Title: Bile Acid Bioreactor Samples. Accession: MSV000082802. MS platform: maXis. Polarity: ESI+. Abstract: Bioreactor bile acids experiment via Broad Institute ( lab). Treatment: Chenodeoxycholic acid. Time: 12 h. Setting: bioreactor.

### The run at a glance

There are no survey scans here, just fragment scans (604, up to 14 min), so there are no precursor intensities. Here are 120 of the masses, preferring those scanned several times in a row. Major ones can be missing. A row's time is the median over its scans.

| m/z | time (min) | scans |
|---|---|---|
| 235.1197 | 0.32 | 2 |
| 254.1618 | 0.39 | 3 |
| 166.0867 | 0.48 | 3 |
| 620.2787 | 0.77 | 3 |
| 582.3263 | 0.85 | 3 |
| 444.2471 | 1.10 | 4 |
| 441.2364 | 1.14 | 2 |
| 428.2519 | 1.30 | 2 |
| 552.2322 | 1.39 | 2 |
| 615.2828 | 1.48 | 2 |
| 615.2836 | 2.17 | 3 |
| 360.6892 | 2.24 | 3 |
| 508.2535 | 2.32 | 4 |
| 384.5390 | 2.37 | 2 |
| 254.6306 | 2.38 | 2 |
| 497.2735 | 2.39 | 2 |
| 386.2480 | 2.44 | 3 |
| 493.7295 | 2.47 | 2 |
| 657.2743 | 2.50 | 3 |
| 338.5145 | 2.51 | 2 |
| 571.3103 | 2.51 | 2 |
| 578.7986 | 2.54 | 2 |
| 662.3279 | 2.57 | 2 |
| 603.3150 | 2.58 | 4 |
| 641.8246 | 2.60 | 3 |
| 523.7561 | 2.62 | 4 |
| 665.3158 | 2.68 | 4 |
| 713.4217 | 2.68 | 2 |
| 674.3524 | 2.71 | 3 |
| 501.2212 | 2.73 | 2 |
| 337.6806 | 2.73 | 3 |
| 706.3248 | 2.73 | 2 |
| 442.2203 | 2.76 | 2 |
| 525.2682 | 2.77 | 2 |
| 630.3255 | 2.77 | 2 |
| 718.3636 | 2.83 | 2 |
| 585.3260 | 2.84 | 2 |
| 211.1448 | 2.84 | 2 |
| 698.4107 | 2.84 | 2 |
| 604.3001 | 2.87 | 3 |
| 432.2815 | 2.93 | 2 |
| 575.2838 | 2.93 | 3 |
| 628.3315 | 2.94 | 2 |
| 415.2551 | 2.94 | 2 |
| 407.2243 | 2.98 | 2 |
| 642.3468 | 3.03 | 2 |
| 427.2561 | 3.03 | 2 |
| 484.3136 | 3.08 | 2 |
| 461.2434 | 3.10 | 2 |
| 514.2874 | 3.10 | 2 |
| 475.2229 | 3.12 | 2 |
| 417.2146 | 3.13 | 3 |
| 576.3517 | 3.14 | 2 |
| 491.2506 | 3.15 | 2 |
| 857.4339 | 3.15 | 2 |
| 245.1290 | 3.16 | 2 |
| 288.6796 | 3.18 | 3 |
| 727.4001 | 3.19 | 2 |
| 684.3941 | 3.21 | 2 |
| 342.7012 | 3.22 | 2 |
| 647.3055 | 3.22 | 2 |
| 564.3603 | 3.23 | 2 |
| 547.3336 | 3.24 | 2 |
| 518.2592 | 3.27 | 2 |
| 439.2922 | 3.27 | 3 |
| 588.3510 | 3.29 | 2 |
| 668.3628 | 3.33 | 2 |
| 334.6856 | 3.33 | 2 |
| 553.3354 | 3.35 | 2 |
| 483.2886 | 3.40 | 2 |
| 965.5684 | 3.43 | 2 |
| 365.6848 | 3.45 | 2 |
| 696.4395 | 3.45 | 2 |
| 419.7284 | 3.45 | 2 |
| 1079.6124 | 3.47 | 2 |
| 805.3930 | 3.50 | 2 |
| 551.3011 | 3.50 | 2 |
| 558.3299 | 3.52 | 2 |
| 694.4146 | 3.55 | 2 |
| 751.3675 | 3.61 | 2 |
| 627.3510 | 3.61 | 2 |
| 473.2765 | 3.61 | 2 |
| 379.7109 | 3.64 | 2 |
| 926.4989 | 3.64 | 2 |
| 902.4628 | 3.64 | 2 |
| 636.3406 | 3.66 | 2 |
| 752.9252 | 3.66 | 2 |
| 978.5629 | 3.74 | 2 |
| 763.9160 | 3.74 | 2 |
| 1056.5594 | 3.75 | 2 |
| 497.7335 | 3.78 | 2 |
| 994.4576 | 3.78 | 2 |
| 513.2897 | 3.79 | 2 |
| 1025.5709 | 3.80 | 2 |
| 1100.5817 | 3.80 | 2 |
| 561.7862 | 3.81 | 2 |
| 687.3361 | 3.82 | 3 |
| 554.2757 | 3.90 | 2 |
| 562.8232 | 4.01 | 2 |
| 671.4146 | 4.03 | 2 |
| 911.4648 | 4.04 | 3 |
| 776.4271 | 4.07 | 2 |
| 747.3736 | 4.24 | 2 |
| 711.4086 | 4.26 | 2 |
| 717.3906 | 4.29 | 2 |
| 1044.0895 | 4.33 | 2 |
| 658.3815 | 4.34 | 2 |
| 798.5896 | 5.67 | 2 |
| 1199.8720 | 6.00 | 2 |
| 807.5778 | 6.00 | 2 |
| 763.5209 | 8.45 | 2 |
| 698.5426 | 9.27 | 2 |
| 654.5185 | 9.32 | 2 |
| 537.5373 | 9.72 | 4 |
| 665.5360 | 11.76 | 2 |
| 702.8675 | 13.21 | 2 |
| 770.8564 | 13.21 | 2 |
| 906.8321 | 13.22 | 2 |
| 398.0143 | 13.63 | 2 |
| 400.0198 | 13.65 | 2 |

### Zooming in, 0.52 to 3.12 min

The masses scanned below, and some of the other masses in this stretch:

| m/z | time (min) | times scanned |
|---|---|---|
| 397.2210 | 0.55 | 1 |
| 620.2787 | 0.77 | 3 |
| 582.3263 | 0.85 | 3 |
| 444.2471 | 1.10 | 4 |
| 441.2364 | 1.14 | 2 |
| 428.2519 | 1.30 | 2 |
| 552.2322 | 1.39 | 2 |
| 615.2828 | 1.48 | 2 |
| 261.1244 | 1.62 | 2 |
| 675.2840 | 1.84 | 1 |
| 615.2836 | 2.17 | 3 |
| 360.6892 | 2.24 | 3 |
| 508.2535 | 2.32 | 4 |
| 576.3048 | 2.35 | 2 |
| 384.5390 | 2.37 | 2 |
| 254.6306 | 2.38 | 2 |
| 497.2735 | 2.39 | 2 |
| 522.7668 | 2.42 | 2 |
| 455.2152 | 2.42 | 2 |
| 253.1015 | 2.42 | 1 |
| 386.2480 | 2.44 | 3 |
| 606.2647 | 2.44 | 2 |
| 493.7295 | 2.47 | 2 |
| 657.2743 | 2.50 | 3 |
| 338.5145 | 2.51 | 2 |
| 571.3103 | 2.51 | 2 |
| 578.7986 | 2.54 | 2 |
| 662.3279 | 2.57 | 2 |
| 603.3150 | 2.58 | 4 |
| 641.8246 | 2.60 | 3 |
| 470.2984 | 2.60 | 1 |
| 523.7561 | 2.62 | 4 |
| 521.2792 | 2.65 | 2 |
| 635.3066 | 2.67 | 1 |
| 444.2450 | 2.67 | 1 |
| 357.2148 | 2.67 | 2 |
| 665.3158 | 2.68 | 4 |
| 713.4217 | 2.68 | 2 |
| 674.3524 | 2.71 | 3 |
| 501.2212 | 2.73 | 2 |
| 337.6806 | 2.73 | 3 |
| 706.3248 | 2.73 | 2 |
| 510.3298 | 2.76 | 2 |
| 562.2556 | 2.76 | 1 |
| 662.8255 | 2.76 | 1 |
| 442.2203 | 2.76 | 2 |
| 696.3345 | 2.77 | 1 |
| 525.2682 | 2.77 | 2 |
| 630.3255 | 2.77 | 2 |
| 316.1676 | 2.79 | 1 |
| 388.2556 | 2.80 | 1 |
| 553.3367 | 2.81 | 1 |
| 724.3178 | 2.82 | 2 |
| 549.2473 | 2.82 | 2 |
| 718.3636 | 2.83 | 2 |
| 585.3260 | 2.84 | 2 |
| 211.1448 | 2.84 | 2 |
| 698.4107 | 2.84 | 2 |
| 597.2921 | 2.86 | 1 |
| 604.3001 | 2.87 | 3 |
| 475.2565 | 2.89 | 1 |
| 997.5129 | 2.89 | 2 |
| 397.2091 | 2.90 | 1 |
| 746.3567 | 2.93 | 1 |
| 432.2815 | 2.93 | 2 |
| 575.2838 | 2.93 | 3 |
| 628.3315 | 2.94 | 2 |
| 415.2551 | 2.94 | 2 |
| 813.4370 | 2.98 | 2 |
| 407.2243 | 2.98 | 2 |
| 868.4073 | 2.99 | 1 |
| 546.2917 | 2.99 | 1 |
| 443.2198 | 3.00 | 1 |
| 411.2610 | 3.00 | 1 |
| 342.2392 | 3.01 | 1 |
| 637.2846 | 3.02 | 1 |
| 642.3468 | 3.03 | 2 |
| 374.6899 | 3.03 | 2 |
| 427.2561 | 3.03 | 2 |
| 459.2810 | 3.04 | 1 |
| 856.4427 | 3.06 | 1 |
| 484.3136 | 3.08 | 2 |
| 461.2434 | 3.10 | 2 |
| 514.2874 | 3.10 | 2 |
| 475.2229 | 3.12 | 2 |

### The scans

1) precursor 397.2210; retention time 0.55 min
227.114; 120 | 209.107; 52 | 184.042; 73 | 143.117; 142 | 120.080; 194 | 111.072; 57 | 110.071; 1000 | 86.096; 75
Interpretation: C17H29N6O5+; most likely C17H28N6O5 as [M+H]+. No structure assigned.
Ranked candidates for C17H28N6O5 [M+H]+: CCC(C)C(NC(=O)CN)C(=O)NC(Cc1cnc[nH]1)C(=O)NC(C)C(=O)O (in silico) (0.14); CC(C)CC(NC(=O)CN)C(=O)NC(Cc1cnc[nH]1)C(=O)NC(C)C(=O)O (in silico) (0.06); other (0.80)
Peak assignments: 86.096 C5H12N+; 110.071 C5H8N3+; 120.080 C8H10N+; 143.117 C7H15N2O+; 209.107 C14H13N2+; 227.114 C9H15N4O3+

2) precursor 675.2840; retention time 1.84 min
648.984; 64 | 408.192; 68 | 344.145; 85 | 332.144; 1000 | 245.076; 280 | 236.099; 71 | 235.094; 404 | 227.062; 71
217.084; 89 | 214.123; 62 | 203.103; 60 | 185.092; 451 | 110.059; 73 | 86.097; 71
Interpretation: C27H43N6O14+; most likely C27H42N6O14 as [M+H]+. No structure assigned.
Peak assignments: 86.097 C5H12N+; 110.059 C6H8NO+; 185.092 C8H13N2O3+; 214.123 C14H16NO+

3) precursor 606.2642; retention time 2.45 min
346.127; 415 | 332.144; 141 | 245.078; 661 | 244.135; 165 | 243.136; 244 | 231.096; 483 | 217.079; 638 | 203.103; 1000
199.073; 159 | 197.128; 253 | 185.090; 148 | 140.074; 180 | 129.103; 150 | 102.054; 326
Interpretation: C24H40N5O13+; most likely C24H39N5O13 as [M+H]+. No structure assigned.
Ranked candidates for C24H39N5O13 [M+H]+: CCC(C)C(NC(=O)C(CCC(=O)O)NC(=O)C(CC(=O)O)NC(=O)C(CCC(=O)O)NC(=O)C(N)C(C)O)C(=O)O (in silico) (0.06); CC(C)CC(NC(=O)C(CCC(=O)O)NC(=O)C(CC(=O)O)NC(=O)C(CCC(=O)O)NC(=O)C(N)C(C)O)C(=O)O (in silico) (0.04); other (0.90)
Peak assignments: 102.054 C4H8NO2+; 129.103 C6H13N2O+; 197.128 C10H17N2O2+; 199.073 C8H11N2O4+; 203.103 C8H15N2O4+; 244.135 C15H18NO2+; 346.127 C13H20N3O8+

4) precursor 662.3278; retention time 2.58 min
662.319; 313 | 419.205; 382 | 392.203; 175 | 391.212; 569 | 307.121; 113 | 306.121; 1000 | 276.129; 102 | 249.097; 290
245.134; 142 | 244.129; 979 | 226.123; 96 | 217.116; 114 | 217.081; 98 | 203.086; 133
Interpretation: C29H44N9O9+; most likely C29H43N9O9 as [M+H]+. No structure assigned. A better scan would help confirm this.
Ranked candidates for C29H43N9O9 [M+H]+: CC(C)CC(NC(=O)CNC(=O)C(Cc1cnc[nH]1)NC(=O)C1CCC(=O)N1)C(=O)N1CCCC1C(=O)NC(CCC(N)=O)C(=O)O (in silico) (0.11); CCC(C)C(NC(=O)CNC(=O)C(Cc1cnc[nH]1)NC(=O)C1CCC(=O)N1)C(=O)N1CCCC1C(=O)NC(CCC(N)=O)C(=O)O (in silico) (0.08); other (0.81)

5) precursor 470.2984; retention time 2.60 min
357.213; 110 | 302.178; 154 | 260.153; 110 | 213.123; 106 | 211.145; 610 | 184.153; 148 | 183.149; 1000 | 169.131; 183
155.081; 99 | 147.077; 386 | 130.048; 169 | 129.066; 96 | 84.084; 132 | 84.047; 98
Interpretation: C22H40N5O6+; most likely C22H39N5O6 as [M+H]+. No structure assigned. A better scan would help confirm this.
Peak assignments: 129.066 C5H9N2O2+; 147.077 C5H11N2O3+; 155.081 C7H11N2O2+; 183.149 C10H19N2O+; 211.145 C11H19N2O2+; 213.123 C10H17N2O3+

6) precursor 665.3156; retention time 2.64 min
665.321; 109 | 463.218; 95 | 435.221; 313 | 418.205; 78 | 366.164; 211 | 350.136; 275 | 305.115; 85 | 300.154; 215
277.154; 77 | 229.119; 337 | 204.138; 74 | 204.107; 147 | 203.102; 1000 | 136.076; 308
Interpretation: C30H45N6O11+; most likely C30H44N6O11 as [M+H]+. No structure assigned.
Peak assignments: 136.076 C8H10NO+; 204.138 C13H18NO+; 277.154 C15H21N2O3+; 665.321 C30H45N6O11+ precursor

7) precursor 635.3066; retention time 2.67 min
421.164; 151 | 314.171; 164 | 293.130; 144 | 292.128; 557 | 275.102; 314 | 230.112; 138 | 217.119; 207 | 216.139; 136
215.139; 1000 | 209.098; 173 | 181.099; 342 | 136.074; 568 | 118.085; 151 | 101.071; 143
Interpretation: C29H43N6O10+; most likely C29H42N6O10 as [M+H]+. No structure assigned. A better scan would help confirm this.
Ranked candidates for C29H42N6O10 [M+H]+: CC(C)C(NC(=O)C1CCCN1C(=O)C(CCC(=O)O)NC(=O)C(CCC(N)=O)NC(=O)C(N)Cc1ccc(O)cc1)C(=O)O (in silico) (0.17); other (0.83)
Peak assignments: 101.071 C4H9N2O+; 215.139 C10H19N2O3+; 216.139 C14H18NO+

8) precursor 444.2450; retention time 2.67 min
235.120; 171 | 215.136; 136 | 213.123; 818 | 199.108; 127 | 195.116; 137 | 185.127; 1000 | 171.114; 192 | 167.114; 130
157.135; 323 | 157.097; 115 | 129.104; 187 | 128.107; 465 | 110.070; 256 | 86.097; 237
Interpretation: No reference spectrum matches. No confident formula. Small ions: 86.097 C5H12N+. Commonly read as 86.097 (leucine or isoleucine immonium), though other structures fit.

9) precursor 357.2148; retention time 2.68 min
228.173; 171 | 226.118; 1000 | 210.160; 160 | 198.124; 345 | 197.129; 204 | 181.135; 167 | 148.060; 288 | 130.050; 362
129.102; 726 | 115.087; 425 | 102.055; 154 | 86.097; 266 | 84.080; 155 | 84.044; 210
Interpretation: C16H29N4O5+; most likely C16H28N4O5 as [M+H]+. No structure assigned.
Ranked candidates for C16H28N4O5 [M+H]+: Pro-Gln-Ile, CCC(C)C(NC(=O)C(CCC(N)=O)NC(=O)C1CCCN1)C(=O)O (0.16); other (0.84)
Peak assignments: 84.044 C4H6NO+; 84.080 C5H10N+; 86.097 C5H12N+; 102.055 C4H8NO2+; 115.087 C5H11N2O+; 129.102 C6H13N2O+; 130.050 C5H8NO3+; 148.060 C5H10NO4+; 181.135 C10H17N2O+; 197.129 C10H17N2O2+; 198.124 C9H16N3O2+; 210.160 C11H20N3O+; 226.118 C10H16N3O3+; 228.173 C11H22N3O2+

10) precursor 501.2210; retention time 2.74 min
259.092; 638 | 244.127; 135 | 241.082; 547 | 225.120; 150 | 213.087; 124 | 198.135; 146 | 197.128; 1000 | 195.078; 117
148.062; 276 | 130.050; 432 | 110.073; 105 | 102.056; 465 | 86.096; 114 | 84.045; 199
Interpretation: C21H33N4O10+; most likely C21H32N4O10 as [M+H]+. No structure assigned. Likely class: Polypeptides.
Ranked candidates for C21H32N4O10 [M+H]+: CCC(C)C(NC(=O)C1CCC(=O)N1)C(=O)NC(CCC(=O)O)C(=O)NC(CCC(=O)O)C(=O)O (in silico) (0.06); CC(C)CC(NC(=O)C1CCC(=O)N1)C(=O)NC(CCC(=O)O)C(=O)NC(CCC(=O)O)C(=O)O (in silico) (0.06); other (0.88)
Peak assignments: 84.045 C4H6NO+; 86.096 C5H12N+; 102.056 C4H8NO2+; 130.050 C5H8NO3+; 195.078 C9H11N2O3+; 197.128 C10H17N2O2+; 213.087 C9H13N2O4+; 225.120 C6H17N4O5+; 241.082 C10H13N2O5+; 244.127 C10H18N3O4+; 259.092 C10H15N2O6+

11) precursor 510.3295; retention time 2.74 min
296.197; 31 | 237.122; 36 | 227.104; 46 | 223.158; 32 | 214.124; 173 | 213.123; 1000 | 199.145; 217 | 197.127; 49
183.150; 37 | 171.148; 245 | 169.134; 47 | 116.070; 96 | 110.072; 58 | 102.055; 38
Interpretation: Likely CC(C)C(N)C(=O)NC(C(=O)NC(C(=O)N1CCCC1C(=O)N1CCCC1C(=O)O)C(C)C)C(C)C or a close isomer (C25H43N5O6, [M+H]+). Likely class: Polypeptides.
Peak assignments: 110.072 C5H8N3+; 116.070 C5H10NO2+; 169.134 C9H17N2O+; 171.148 C9H19N2O+; 199.145 C10H19N2O2+; 213.123 C10H17N2O3+

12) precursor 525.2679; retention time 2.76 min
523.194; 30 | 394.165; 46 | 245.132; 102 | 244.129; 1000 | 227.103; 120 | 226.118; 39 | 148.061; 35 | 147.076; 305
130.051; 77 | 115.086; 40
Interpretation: C23H37N6O8+; most likely C23H36N6O8 as [M+H]+. No structure assigned. Likely class: Polypeptides.
Ranked candidates for C23H36N6O8 [M+H]+: CC(C)CC(NC(=O)CNC(=O)C1CCC(=O)N1)C(=O)N1CCCC1C(=O)NC(CCC(N)=O)C(=O)O (in silico) (0.06); CCC(C)C(NC(=O)CNC(=O)C1CCC(=O)N1)C(=O)N1CCCC1C(=O)NC(CCC(N)=O)C(=O)O (in silico) (0.04); other (0.90)
Peak assignments: 115.086 C5H11N2O+; 130.051 C5H8NO3+; 147.076 C5H11N2O3+; 244.129 C10H18N3O4+

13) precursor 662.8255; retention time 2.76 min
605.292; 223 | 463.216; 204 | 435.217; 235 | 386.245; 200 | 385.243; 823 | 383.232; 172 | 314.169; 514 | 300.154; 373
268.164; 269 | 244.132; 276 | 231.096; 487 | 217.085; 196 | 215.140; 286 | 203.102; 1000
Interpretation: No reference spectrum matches. No confident formula.

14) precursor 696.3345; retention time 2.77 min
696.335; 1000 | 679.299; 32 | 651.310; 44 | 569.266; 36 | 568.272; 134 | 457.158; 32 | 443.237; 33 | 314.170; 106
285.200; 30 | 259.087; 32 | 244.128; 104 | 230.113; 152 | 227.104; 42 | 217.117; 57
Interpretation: C32H47N7NaO9+; most likely C32H47N7O9 as [M+Na]+. No structure assigned. Another ion of the same compound would help confirm this.
Peak assignments: 285.200 C10H26N6NaO2+; 651.310 C31H44N6NaO8+ (loss of CH3NO); 679.299 C32H44N6NaO9+ (loss of NH3); 696.335 C32H47N7NaO9+ precursor

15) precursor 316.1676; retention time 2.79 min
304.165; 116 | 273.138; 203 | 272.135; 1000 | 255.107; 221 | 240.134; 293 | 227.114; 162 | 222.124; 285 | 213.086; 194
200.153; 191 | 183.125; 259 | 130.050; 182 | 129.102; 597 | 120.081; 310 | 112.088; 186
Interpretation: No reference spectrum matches. No confident formula.

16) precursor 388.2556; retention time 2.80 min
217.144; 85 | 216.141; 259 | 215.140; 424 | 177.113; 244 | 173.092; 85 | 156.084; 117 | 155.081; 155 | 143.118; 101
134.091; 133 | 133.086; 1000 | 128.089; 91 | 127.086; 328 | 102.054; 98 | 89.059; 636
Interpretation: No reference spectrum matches. No confident formula. Small ions: 102.054 C4H8NO2+, 89.059 C4H9O2+. Commonly read as 89.059 (polyethylene glycol unit), though other structures fit.

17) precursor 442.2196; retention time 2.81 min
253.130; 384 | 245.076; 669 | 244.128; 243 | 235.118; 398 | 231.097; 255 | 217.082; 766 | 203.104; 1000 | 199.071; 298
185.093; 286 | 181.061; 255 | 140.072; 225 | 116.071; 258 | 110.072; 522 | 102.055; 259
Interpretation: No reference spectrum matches. No confident formula. Small ions: 116.071 C5H10NO2+, 102.055 C4H8NO2+.

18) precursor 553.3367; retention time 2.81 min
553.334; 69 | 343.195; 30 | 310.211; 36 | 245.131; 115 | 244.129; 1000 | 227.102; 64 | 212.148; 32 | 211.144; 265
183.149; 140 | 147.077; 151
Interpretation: [M+H]+ of C26H44N6O7; a weak lead is CC(C)CC(N)C(=O)N1CCCC1C(=O)NC(C(=O)N1CCCC1C(=O)NC(CCC(N)=O)C(=O)O)C(C)C or something close to it.
Peak assignments: 147.077 C5H11N2O3+; 183.149 C10H19N2O+; 211.144 C11H19N2O2+; 244.129 C10H18N3O4+; 553.334 C26H45N6O7+ precursor

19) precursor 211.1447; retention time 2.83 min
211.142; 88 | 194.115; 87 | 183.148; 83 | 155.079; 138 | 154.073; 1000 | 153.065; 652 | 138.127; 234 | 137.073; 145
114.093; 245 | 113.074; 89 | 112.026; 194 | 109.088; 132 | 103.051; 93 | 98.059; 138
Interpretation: Composition C11H19N2O2+; not identified further.
Peak assignments: 98.059 C5H8NO+; 103.051 C3H7N2O2+; 114.093 C6H12NO+ (loss of C5H7NO); 137.073 C7H9N2O+ (loss of C4H10O); 138.127 C9H16N+ (loss of C2H3NO2); 153.065 C7H9N2O2+ (loss of C4H10); 183.148 C10H19N2O+ (loss of CO); 194.115 C11H16NO2+ (loss of NH3); 211.142 C11H19N2O2+ precursor

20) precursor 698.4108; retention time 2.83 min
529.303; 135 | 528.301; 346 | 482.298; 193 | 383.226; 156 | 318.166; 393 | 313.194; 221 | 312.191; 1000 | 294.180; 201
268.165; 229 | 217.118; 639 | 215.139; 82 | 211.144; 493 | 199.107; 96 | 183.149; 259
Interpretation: C32H56N7O10+; most likely C32H55N7O10 as [M+H]+. No structure assigned.
Peak assignments: 183.149 C10H19N2O+; 199.107 C9H15N2O3+; 211.144 C11H19N2O2+; 215.139 C10H19N2O3+; 268.165 C13H22N3O3+

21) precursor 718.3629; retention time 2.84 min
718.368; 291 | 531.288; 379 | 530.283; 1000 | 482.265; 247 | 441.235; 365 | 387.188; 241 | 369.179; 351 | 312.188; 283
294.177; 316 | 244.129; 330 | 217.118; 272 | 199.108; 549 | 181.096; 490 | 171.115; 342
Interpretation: C30H52N7O13+; most likely C30H51N7O13 as [M+H]+. No structure assigned. Likely class: Polypeptides.
Peak assignments: 181.096 C9H13N2O2+; 199.108 C9H15N2O3+; 294.177 C10H24N5O5+; 718.368 C30H52N7O13+ precursor

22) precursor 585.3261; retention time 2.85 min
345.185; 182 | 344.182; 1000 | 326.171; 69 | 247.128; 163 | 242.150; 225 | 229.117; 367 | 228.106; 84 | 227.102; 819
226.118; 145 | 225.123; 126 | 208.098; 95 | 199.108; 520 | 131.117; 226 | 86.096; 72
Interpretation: C26H45N6O9+; most likely C26H44N6O9 as [M+H]+. No structure assigned.
Peak assignments: 86.096 C5H12N+; 131.117 C6H15N2O+; 199.108 C9H15N2O3+; 208.098 C11H14NO3+; 225.123 C11H17N2O3+; 226.118 C10H16N3O3+; 242.150 C11H20N3O3+; 326.171 C15H24N3O5+

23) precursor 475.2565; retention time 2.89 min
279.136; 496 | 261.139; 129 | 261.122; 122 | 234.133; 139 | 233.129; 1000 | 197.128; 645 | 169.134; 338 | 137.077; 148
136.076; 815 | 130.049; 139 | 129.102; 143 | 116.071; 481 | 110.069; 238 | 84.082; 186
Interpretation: C24H35N4O6+; most likely C24H34N4O6 as [M+H]+. No structure assigned. Likely class: Polypeptides.
Ranked candidates for C24H34N4O6 [M+H]+: CC(C)C(N)C(=O)N1CCCC1C(=O)NC(Cc1ccc(O)cc1)C(=O)N1CCCC1C(=O)O (in silico) (0.19); other (0.81)
Peak assignments: 84.082 C5H10N+; 116.071 C5H10NO2+; 129.102 C6H13N2O+; 130.049 C5H8NO3+; 136.076 C8H10NO+; 169.134 C9H17N2O+; 197.128 C10H17N2O2+; 233.129 C13H17N2O2+; 261.139 C18H17N2+

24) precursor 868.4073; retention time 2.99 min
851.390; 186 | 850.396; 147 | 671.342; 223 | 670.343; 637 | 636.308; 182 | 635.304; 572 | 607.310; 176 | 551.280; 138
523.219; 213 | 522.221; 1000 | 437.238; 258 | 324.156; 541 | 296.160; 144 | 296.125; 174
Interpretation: Ion formula probably C37H58N9O15+.
Peak assignments: 850.396 C37H56N9O14+ (loss of H2O)

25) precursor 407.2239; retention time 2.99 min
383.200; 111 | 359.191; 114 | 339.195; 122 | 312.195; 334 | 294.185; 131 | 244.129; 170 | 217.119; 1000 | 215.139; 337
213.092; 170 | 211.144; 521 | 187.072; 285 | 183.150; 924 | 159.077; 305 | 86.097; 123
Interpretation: Ion formula probably C18H32N4NaO5+. Another ion of the same compound would help confirm this.
Peak assignments: 86.097 C5H12N+; 183.150 C10H19N2O+; 213.092 C14H13O2+; 339.195 C17H27N2O5+ (loss of CH5N2Na)

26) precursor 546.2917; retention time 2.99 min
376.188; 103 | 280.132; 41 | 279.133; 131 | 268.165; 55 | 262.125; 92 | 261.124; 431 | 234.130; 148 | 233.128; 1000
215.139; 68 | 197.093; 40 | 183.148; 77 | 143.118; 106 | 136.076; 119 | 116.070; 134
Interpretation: [M+H]+ of C27H39N5O7; a weak lead is CC(N)C(=O)NC(C(=O)N1CCCC1C(=O)NC(Cc1ccc(O)cc1)C(=O)N1CCCC1C(=O)O)C(C)C or something close to it. A better scan would help confirm this.
Peak assignments: 116.070 C5H10NO2+; 136.076 C8H10NO+; 143.118 C7H15N2O+; 183.148 C10H19N2O+; 215.139 C10H19N2O3+; 233.128 C13H17N2O2+; 261.124 C14H17N2O3+; 268.165 C13H22N3O3+

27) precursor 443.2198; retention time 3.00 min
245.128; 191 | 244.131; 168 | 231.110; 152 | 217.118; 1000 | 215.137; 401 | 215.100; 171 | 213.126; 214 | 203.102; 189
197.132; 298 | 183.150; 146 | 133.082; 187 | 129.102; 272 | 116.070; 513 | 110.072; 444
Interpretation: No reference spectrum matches. No confident formula. Small ions: 116.070 C5H10NO2+.

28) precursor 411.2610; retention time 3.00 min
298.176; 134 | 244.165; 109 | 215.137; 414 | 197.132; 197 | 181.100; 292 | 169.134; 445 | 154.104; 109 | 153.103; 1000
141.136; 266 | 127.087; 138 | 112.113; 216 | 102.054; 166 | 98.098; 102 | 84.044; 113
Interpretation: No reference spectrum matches. No confident formula. Small ions: 112.113 C7H14N+, 102.054 C4H8NO2+, 98.098 C6H12N+.

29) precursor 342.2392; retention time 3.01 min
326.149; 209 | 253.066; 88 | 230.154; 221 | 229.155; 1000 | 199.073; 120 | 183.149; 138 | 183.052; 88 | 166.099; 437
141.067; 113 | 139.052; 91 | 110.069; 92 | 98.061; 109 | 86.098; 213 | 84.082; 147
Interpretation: Ion formula probably C17H32N3O4+.
Ranked candidates for C17H31N3O4 [M+H]+: diprotin A, CCC(C)C(N)C(=O)N1CCCC1C(=O)NC(C(=O)O)C(C)CC (0.22); Leu-Pro-Ile, CCC(C)C(NC(=O)C1CCCN1C(=O)C(N)CC(C)C)C(=O)O (0.05); Ile-Pro-Leu, CCC(C)C(N)C(=O)N1CCCC1C(=O)NC(CC(C)C)C(=O)O (0.04); other (0.69)
Peak assignments: 84.082 C5H10N+; 86.098 C5H12N+; 98.061 C5H8NO+; 110.069 C5H8N3+; 139.052 C6H7N2O2+; 141.067 C6H9N2O2+; 183.149 C10H19N2O+; 199.073 C8H11N2O4+; 229.155 C11H21N2O3+; 230.154 C15H20NO+

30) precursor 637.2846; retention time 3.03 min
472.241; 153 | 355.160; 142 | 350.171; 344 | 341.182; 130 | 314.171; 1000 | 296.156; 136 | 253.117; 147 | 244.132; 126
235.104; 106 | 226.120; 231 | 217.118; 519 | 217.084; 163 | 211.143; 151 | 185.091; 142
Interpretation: Ion formula probably C23H41N8O13+. This spectrum alone may not be enough to confirm it.
Ranked candidates for C23H40N8O13 [M+H]+: Malleobactin A, NCCCCNC(=O)C(CCCN(O)C=O)NC(=O)C(CO)NC(=O)C(NC(=O)C(CCC[N+](=O)[O-])NC=O)C(O)C(=O)O (0.24); other (0.76)
Peak assignments: 296.156 C9H22N5O6+

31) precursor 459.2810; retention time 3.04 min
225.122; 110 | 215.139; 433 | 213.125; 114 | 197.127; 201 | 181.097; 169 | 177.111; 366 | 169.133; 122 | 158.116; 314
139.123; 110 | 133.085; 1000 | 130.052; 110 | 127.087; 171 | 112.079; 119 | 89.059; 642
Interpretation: Likely decaethylene glycol, OCCOCCOCCOCCOCCOCCOCCOCCOCCOCCO (C20H42O11, [M+H]+). A better scan would help confirm this.
Ranked candidates for C20H42O11 [M+H]+: decaethylene glycol, OCCOCCOCCOCCOCCOCCOCCOCCOCCOCCO (0.77); other (0.23)
Peak assignments: 89.059 C4H9O2+; 133.085 C6H13O3+; 177.111 C8H17O4+; 213.125 C15H17O+

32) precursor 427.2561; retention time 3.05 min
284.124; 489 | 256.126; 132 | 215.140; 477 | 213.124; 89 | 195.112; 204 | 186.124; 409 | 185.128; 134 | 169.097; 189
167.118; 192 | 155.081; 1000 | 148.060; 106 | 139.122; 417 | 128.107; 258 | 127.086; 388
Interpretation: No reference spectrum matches. No confident formula.

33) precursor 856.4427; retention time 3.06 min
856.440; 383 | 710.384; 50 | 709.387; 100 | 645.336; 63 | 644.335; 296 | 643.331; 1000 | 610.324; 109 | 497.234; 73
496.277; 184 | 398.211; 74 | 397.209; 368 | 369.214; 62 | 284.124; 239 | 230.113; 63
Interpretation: C37H62N9O14+; most likely C37H61N9O14 as [M+H]+. No structure assigned. Likely class: Carboxylic acids and derivatives.
Ranked candidates for C37H61N9O14 [M+H]+: CCC(C)C(NC(=O)C(CCC(=O)O)NC(=O)CNC(=O)C1CCCN1C(=O)C(NC(=O)C(N)CC(N)=O)C(C)C)C(=O)NC(C(=O)NC(CCC(=O)O)C(=O)O)C(C)C (in silico) (0.07); CC(C)CC(NC(=O)C(CCC(=O)O)NC(=O)CNC(=O)C1CCCN1C(=O)C(NC(=O)C(N)CC(N)=O)C(C)C)C(=O)NC(C(=O)NC(CCC(=O)O)C(=O)O)C(C)C (in silico) (0.04); other (0.89)
Peak assignments: 710.384 C31H52N9O10+; 856.440 C37H62N9O14+ precursor

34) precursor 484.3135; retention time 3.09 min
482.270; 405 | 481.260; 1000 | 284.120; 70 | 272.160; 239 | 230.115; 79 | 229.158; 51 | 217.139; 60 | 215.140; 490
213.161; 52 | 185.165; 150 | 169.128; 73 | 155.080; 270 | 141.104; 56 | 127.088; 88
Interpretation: C23H42N5O6+; most likely C23H41N5O6 as [M+H]+. No structure assigned. Much of the strong signal is not assigned to this ion.

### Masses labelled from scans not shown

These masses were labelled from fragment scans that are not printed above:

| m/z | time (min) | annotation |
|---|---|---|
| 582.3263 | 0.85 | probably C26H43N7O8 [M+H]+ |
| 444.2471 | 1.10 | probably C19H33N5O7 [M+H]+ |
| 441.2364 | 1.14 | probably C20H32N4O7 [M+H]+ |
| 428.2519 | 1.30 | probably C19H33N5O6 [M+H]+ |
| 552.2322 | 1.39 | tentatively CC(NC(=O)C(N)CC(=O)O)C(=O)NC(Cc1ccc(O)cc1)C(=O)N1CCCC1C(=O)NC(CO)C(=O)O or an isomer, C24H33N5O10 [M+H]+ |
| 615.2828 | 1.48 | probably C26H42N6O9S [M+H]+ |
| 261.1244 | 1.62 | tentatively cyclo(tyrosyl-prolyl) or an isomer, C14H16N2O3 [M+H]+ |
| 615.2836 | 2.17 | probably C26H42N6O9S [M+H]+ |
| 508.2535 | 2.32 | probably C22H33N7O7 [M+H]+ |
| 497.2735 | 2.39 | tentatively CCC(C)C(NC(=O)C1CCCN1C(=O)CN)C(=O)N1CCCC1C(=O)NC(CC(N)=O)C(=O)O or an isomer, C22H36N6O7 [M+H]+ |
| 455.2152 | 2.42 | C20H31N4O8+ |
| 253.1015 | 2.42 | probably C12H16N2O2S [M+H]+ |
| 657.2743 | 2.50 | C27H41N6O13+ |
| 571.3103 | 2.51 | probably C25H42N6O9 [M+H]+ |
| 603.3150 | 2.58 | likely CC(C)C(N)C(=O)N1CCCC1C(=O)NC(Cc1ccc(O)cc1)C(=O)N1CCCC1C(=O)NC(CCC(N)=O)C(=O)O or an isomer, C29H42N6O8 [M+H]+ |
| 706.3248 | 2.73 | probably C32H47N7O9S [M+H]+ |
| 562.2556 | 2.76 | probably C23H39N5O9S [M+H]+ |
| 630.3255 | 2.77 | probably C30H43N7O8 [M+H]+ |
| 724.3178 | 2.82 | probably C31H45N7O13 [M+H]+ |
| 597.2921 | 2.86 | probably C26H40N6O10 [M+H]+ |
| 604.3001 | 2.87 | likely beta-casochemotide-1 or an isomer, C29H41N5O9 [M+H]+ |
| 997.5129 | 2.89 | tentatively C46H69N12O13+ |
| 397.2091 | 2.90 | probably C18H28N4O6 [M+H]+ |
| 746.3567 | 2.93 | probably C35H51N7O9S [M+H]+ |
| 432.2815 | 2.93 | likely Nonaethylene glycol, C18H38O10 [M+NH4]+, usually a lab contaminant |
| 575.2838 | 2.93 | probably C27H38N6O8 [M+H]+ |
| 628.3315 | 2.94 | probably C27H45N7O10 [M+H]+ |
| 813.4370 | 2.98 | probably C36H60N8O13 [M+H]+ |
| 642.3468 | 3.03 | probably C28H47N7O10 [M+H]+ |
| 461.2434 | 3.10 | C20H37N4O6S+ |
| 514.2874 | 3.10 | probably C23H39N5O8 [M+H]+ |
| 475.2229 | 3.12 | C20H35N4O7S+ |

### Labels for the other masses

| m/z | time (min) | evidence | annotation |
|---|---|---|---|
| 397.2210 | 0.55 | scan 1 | probably C17H28N6O5 [M+H]+ |
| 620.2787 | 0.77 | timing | probably [M+K]+ of the molecule that gives 582.3263 (C26H43N7O8) |
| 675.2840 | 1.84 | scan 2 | probably C27H42N6O14 [M+H]+ |
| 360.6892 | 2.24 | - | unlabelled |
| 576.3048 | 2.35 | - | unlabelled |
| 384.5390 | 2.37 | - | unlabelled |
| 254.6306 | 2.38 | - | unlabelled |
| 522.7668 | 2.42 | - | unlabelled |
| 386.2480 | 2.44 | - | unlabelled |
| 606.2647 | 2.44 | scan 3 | probably C24H39N5O13 [M+H]+ |
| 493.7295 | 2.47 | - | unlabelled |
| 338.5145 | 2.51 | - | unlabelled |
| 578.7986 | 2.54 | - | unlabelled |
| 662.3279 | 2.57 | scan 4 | probably C29H43N9O9 [M+H]+ |
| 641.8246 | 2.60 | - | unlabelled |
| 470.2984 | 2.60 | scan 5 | probably C22H39N5O6 [M+H]+ |
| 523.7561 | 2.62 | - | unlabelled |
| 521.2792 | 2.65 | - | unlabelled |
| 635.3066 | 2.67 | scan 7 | probably C29H42N6O10 [M+H]+ |
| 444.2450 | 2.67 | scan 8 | unlabelled |
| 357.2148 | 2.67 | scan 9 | probably C16H28N4O5 [M+H]+ |
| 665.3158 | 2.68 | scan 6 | probably C30H44N6O11 [M+H]+ |
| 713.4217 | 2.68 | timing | probably [2M+H]+ of the molecule that gives 357.2148 (C16H28N4O5) |
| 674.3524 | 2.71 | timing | probably [M+H]+ of the molecule that gives 696.3345 (C32H47N7O9) |
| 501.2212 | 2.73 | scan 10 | probably C21H32N4O10 [M+H]+ |
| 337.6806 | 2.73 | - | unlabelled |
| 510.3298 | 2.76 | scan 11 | likely CC(C)C(N)C(=O)NC(C(=O)NC(C(=O)N1CCCC1C(=O)N1CCCC1C(=O)O)C(C)C)C(C)C or an isomer, C25H43N5O6 [M+H]+ |
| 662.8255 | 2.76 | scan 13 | unlabelled |
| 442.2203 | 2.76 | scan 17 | unlabelled |
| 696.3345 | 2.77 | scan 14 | probably C32H47N7O9 [M+Na]+ |
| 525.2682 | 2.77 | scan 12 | probably C23H36N6O8 [M+H]+ |
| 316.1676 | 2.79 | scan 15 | unlabelled |
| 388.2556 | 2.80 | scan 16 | unlabelled |
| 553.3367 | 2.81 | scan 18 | tentatively CC(C)CC(N)C(=O)N1CCCC1C(=O)NC(C(=O)N1CCCC1C(=O)NC(CCC(N)=O)C(=O)O)C(C)C or an isomer, C26H44N6O7 [M+H]+ |
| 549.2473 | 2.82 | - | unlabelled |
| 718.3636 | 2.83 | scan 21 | probably C30H51N7O13 [M+H]+ |
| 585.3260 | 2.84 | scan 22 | probably C26H44N6O9 [M+H]+ |
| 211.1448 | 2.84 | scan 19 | C11H19N2O2+ |
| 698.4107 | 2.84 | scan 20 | probably C32H55N7O10 [M+H]+ |
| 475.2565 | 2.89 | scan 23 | probably C24H34N4O6 [M+H]+ |
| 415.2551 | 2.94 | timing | probably [M+H]+ of the molecule that gives 432.2815 (likely Nonaethylene glycol), usually a lab contaminant |
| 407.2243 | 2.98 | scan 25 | tentatively C18H32N4NaO5+ |
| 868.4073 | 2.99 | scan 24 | tentatively C37H58N9O15+ |
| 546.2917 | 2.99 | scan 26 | tentatively CC(N)C(=O)NC(C(=O)N1CCCC1C(=O)NC(Cc1ccc(O)cc1)C(=O)N1CCCC1C(=O)O)C(C)C or an isomer, C27H39N5O7 [M+H]+ |
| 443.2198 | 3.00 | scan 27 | unlabelled |
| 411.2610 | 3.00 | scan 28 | unlabelled |
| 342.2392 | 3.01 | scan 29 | tentatively C17H32N3O4+ |
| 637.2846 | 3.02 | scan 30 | tentatively C23H41N8O13+ |
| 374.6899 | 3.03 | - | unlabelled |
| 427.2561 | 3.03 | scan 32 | unlabelled |
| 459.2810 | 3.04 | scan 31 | likely decaethylene glycol, C20H42O11 [M+H]+, usually a lab contaminant |
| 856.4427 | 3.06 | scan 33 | probably C37H61N9O14 [M+H]+ |
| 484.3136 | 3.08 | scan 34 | probably C23H41N5O6 [M+H]+ (the spectrum may be mixed) |

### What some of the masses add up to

- At 0.85 min, 2 masses probably come from one molecule, C26H43N7O8: 582.3263 [M+H]+ and 620.2787 [M+K]+.
- At 2.67 min, 2 masses probably come from one molecule, C16H28N4O5: 357.2148 [M+H]+ and 713.4217 [2M+H]+.
- At 2.77 min, 2 masses probably come from one molecule, C32H47N7O9: 696.3345 [M+Na]+ and 674.3524 [M+H]+.
- At 2.93 min, 2 masses probably come from one molecule, likely Nonaethylene glycol (C18H38O10), usually a lab contaminant: 432.2815 [M+NH4]+ and 415.2551 [M+H]+.